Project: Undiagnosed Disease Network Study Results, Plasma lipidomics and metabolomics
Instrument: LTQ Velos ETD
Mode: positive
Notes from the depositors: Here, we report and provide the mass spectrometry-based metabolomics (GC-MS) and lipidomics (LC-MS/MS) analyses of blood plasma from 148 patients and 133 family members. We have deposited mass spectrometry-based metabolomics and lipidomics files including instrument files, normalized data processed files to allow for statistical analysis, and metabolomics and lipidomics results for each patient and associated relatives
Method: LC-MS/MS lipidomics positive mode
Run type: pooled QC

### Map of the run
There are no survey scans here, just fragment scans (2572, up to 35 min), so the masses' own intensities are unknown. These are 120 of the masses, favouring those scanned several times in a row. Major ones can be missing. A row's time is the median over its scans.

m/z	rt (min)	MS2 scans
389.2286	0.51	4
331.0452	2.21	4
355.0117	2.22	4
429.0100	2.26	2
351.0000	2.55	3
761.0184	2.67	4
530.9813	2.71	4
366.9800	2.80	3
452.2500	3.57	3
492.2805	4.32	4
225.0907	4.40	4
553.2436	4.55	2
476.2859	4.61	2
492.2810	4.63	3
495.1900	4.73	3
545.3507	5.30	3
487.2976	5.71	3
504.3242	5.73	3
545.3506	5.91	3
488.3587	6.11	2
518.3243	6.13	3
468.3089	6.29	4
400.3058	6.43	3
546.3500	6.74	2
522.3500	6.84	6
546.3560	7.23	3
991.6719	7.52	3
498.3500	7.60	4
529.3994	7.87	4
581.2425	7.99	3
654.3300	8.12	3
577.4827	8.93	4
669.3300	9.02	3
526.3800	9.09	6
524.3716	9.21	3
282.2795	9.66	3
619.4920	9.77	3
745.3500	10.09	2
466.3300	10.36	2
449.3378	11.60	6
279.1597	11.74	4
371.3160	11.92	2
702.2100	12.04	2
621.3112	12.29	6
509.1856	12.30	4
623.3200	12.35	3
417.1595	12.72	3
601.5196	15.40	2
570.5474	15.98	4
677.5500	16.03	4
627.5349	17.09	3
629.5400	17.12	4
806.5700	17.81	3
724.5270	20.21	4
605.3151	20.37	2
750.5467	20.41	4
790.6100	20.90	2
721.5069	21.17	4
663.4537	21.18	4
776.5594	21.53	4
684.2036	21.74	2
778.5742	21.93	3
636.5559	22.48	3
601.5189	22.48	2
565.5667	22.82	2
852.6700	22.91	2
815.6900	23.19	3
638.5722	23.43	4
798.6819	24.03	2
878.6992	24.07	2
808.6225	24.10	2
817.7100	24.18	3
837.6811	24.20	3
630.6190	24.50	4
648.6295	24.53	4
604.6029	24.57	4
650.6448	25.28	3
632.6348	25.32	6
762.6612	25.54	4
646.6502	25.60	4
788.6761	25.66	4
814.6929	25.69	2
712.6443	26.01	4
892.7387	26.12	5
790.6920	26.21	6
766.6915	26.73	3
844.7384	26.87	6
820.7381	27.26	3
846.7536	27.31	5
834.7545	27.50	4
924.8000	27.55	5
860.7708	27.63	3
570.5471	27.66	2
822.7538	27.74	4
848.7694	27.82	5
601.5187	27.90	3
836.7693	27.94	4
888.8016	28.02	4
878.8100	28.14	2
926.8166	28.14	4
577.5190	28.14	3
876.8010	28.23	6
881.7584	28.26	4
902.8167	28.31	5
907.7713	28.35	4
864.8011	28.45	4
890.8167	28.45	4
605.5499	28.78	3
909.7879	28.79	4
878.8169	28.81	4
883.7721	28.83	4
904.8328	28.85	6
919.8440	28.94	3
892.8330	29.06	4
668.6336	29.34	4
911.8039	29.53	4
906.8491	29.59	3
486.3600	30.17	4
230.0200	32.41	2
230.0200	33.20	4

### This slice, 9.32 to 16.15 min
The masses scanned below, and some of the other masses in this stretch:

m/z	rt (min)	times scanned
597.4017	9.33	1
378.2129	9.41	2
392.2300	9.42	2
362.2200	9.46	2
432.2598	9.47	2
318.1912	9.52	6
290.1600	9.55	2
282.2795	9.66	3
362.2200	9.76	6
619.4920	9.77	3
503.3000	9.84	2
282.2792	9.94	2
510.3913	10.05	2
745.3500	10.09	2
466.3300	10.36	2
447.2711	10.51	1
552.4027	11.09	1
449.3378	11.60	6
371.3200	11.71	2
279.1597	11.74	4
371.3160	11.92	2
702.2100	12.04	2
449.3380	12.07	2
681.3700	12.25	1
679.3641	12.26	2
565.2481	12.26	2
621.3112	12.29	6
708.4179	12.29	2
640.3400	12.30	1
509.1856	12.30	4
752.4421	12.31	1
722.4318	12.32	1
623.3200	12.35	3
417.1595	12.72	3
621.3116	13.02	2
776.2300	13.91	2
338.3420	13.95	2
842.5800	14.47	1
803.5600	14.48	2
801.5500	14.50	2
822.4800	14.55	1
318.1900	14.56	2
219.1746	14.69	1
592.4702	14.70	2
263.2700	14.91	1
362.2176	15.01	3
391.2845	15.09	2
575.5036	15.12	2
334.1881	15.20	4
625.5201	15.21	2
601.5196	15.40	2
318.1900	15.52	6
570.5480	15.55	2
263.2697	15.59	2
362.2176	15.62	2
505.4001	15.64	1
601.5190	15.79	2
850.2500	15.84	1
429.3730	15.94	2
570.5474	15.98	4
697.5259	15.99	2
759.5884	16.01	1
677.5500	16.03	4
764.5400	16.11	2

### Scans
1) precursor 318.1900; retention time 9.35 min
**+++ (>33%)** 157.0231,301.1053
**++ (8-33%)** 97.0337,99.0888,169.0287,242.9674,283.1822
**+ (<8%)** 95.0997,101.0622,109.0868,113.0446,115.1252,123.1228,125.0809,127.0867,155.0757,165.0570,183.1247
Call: Ion formula C15H28NO6+; adduct and structure open. This scan alone may not settle the call. Some main peaks are unassigned, so the spectrum may be mixed.

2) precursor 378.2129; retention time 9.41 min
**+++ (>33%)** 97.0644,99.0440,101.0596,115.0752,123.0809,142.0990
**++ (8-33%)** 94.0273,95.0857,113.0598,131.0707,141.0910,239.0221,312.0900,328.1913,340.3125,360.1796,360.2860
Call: Ion formula probably C17H32NO8+. The call may need more than this one scan. (p = 0.51).
Peak formulas, by exact mass:
- m/z 95.0857 C7H11+
- m/z 97.0644 C6H9O+
- m/z 99.0440 C5H7O2+
- m/z 101.0596 C5H9O2+
- m/z 113.0598 C6H9O2+
- m/z 115.0752 C6H11O2+
- m/z 123.0809 C8H11O+
- m/z 131.0707 C6H11O3+
- m/z 141.0910 C8H13O2+
- m/z 360.1796 C17H28O8+•

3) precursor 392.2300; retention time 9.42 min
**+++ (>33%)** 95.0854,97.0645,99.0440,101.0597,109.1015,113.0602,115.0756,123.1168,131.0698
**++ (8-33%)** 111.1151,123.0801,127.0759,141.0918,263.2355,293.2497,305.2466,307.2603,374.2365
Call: By mass alone: 141.0918 C8H13O2+, 127.0759 C7H11O2+, 123.1168 C9H15+, 115.0756 C6H11O2+, 113.0602 C6H9O2+, 109.1015 C8H13+, 101.0597 C5H9O2+, 99.0440 C5H7O2+, 95.0854 C7H11+.

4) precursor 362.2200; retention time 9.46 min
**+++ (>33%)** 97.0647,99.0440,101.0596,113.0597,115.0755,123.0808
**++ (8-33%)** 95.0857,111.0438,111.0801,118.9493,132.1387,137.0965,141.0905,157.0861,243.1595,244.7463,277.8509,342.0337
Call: By mass alone: 157.0861 C8H13O3+, 137.0965 C9H13O+, 132.1387 C7H18NO+, 123.0808 C8H11O+, 115.0755 C6H11O2+, 113.0597 C6H9O2+, 101.0596 C5H9O2+, 99.0440 C5H7O2+, 97.0647 C6H9O+, 95.0857 C7H11+.

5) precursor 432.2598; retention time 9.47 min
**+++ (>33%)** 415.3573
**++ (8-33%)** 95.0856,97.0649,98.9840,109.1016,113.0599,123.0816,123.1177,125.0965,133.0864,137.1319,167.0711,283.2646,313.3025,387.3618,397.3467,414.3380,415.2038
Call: By mass alone: 167.0711 C9H11O3+, 137.1319 C10H17+, 133.0864 C6H13O3+, 125.0965 C8H13O+, 123.1177 C9H15+, 113.0599 C6H9O2+, 109.1016 C8H13+, 97.0649 C6H9O+, 95.0856 C7H11+.

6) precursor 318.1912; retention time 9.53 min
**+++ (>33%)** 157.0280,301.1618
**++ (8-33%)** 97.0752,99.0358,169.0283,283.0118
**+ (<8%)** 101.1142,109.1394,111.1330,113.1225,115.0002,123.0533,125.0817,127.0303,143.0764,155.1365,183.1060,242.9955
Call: Ion formula probably C15H28NO6+. This scan alone may not settle the call.

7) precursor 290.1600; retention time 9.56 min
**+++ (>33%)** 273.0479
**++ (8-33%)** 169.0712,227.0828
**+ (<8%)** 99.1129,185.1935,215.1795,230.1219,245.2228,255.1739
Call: Ion formula C13H24NO6+; adduct and structure open. This scan alone may not settle the call. Some main peaks are unassigned, so the spectrum may be mixed.

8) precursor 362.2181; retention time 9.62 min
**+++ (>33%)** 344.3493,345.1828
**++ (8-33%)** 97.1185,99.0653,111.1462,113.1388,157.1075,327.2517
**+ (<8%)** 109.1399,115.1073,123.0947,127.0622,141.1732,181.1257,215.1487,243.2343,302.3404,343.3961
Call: Ion formula C17H32NO7+; adduct and structure open. This scan alone may not settle the call.

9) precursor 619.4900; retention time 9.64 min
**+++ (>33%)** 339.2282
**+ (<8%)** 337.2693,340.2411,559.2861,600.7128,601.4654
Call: Ion formula probably C36H68NaO6+. This scan alone may not settle the call. (p = 0.76)

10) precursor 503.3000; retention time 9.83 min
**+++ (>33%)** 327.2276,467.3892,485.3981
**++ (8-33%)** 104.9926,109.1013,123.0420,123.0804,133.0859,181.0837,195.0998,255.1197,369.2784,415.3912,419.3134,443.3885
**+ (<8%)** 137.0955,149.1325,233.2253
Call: Ion formula probably C29H43O7+. This scan alone may not settle the call.

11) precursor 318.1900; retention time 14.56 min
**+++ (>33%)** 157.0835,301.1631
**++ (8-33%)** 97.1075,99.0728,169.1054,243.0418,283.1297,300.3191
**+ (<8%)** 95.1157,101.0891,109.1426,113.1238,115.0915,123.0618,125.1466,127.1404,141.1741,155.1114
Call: Ion formula probably C15H28NO6+. This scan alone may not settle the call.

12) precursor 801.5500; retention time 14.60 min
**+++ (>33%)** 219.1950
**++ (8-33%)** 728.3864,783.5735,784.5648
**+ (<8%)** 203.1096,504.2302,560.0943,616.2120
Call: [M+NH4]+ of C48H69N3O6; a weak lead is Irganox 3114, CC(C)(C)c1cc(Cn2c(=O)n(Cc3cc(C(C)(C)C)c(O)c(C(C)(C)C)c3)c(=O)n(Cc3cc(C(C)(C)C)c(O)c(C(C)(C)C)c3)c2=O)cc(C(C)(C)C)c1O or something close to it. This scan alone may not settle the call. (p = 0.59).
Candidates for C48H69N3O6 [M+NH4]+, with the chance of each:
- Irganox 3114, CC(C)(C)c1cc(Cn2c(=O)n(Cc3cc(C(C)(C)C)c(O)c(C(C)(C)C)c3)c(=O)n(Cc3cc(C(C)(C)C)c(O)c(C(C)(C)C)c3)c2=O)cc(C(C)(C)C)c1O, p=0.24
- none of these, p=0.76
Peak formulas, by exact mass:
- m/z 219.1950 C12H27O3+

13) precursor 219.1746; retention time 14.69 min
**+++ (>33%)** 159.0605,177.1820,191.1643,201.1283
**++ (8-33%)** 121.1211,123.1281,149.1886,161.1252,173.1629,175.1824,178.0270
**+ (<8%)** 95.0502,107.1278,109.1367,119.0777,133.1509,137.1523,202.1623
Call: Ion formula probably C15H23O+. This scan alone may not settle the call. Some main peaks are unassigned, so the spectrum may be mixed.

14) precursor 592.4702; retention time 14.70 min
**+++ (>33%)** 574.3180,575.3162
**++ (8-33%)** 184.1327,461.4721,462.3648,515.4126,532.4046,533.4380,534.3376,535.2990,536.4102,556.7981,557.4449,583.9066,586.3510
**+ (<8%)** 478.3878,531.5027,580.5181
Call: Ion formula C32H67NO6P+; adduct and structure open. This scan alone may not settle the call.

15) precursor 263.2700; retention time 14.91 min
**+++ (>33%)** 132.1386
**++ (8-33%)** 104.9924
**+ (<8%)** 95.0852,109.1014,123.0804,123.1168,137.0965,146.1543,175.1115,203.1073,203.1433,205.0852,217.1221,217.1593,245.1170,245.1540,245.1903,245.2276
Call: Ion formula probably C14H35N2O2+. (p = 0.74).
Peak formulas, by exact mass:
- m/z 132.1386 C7H18NO+

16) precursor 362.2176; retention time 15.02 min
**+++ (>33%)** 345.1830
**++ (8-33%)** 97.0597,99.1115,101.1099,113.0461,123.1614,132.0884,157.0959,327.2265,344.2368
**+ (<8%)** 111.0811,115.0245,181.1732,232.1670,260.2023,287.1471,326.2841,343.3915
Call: Ion formula C17H32NO7+; adduct and structure open. This scan alone may not settle the call.

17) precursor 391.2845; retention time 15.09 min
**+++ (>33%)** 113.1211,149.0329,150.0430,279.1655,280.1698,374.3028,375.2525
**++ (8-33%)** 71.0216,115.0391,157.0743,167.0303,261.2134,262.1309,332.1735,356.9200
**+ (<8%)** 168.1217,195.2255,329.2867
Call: Ion formula probably C24H39O4+. Some main peaks are unassigned, so the spectrum may be mixed.

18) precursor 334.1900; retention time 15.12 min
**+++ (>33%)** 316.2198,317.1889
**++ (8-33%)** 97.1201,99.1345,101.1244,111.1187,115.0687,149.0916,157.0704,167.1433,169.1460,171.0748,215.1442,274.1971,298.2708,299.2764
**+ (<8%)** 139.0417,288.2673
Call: By mass alone: 167.1433 C11H19O+, 149.0916 C5H13N2O3+.

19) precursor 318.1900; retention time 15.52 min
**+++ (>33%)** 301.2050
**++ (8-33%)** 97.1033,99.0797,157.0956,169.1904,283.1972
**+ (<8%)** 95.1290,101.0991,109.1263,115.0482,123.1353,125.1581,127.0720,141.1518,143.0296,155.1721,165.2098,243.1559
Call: Ion formula C15H28NO6+; adduct and structure open. This scan alone may not settle the call. Some main peaks are unassigned, so the spectrum may be mixed.

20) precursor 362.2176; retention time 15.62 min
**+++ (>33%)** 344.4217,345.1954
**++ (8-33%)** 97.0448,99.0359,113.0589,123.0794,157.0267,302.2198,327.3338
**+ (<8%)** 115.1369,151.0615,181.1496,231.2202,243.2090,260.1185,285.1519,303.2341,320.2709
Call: Ion formula C17H32NO7+; adduct and structure open. This scan alone may not settle the call.

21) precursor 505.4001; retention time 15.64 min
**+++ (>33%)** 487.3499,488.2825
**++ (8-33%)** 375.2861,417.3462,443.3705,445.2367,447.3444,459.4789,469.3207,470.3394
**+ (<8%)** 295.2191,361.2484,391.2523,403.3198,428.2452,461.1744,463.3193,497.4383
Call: Ion formula probably C30H53N2O4+. This scan alone may not settle the call.

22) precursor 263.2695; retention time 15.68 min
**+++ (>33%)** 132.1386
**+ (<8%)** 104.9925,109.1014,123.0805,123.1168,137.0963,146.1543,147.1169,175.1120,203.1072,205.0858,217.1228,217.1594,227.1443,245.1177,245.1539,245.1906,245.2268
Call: Ion formula probably C14H35N2O2+. (p = 0.74).
Peak formulas, by exact mass:
- m/z 132.1386 C7H18NO+

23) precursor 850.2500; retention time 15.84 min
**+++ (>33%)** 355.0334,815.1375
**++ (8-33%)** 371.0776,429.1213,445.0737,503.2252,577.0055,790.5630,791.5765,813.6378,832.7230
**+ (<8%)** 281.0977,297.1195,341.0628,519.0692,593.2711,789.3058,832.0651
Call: Likely siloxane background ion. This scan alone may not settle the call. (p = 0.93)

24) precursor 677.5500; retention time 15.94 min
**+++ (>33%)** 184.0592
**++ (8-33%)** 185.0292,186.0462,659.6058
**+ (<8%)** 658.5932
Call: Ion formula probably C37H76N2O6P+. The selected precursor is its M+2 isotope peak.

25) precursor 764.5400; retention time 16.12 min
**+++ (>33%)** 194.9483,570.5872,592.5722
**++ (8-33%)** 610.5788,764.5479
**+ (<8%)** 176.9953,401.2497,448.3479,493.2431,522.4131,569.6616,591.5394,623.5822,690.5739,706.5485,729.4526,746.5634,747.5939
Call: Ion formula probably C40H79NO10P+.
Peak formulas, by exact mass:
- m/z 610.5788 C38H76NO4+
- m/z 764.5479 C40H79NO10P+ (precursor)

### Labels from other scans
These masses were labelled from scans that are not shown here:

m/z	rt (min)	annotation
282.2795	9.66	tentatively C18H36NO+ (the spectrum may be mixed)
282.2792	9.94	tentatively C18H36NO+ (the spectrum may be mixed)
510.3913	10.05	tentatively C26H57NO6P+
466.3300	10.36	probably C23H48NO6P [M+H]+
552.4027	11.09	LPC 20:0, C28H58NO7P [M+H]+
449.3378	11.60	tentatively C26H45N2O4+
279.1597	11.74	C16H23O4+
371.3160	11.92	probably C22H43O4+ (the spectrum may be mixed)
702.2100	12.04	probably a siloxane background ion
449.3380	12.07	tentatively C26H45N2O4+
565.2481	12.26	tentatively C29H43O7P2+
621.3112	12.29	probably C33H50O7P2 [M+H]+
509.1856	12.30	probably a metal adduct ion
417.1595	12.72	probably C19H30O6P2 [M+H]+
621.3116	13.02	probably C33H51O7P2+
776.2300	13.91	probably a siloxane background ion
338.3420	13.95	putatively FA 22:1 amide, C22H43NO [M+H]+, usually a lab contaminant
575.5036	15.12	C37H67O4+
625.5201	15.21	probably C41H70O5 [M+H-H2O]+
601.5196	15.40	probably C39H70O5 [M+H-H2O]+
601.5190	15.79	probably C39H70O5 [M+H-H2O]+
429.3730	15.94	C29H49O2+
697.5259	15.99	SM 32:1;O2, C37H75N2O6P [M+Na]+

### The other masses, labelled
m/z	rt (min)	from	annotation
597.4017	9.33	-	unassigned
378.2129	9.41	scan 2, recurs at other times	tentatively C17H32NO8+ (perhaps background, or a peak's tail)
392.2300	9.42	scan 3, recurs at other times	unassigned (perhaps background, or a peak's tail)
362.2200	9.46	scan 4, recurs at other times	unassigned (perhaps background, or a peak's tail)
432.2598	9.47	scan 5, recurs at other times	unassigned (perhaps background, or a peak's tail)
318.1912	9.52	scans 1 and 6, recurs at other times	probably C15H28NO6+ (the spectrum may be mixed) (perhaps background, or a peak's tail)
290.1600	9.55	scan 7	probably C13H24NO6+ (the spectrum may be mixed)
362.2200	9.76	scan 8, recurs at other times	probably C17H32NO7+ (perhaps background, or a peak's tail)
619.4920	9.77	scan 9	tentatively C36H68NaO6+
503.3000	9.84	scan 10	tentatively C29H43O7+
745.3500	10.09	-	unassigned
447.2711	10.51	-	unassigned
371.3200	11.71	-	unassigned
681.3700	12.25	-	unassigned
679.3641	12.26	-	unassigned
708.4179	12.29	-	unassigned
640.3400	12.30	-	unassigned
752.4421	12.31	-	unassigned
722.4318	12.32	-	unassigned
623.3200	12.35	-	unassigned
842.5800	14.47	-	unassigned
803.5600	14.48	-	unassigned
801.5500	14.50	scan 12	tentatively Irganox 3114 or an isomer, C48H69N3O6 [M+NH4]+, usually a lab contaminant
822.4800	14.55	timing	probably [M+K]+ of the molecule that gives 801.5500 (tentatively Irganox 3114 or an isomer), usually a lab contaminant
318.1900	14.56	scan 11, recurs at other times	tentatively C15H28NO6+ (perhaps background, or a peak's tail)
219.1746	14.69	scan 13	tentatively C15H23O+ (the spectrum may be mixed)
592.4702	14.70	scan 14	probably C32H67NO6P+
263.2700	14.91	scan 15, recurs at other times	tentatively C14H35N2O2+ (perhaps background, or a peak's tail)
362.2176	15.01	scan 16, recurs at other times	probably C17H32NO7+ (perhaps background, or a peak's tail)
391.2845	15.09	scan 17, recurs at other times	tentatively C24H39O4+ (the spectrum may be mixed) (perhaps background, or a peak's tail)
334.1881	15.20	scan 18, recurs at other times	unassigned (perhaps background, or a peak's tail)
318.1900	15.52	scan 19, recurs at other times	probably C15H28NO6+ (the spectrum may be mixed) (perhaps background, or a peak's tail)
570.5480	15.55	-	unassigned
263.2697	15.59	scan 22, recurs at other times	tentatively C14H35N2O2+ (perhaps background, or a peak's tail)
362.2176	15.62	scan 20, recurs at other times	probably C17H32NO7+ (perhaps background, or a peak's tail)
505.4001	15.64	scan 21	tentatively C30H53N2O4+
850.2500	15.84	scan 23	probably a siloxane background ion
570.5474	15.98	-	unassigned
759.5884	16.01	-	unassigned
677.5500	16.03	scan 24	perhaps an isotope peak of C37H76N2O6P+
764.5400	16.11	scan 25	tentatively C40H79NO10P+

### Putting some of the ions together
- At 14.50 min, 2 masses probably come from one molecule, tentatively Irganox 3114 or an isomer (C48H69N3O6), usually a lab contaminant: 801.5500 [M+NH4]+ and 822.4800 [M+K]+.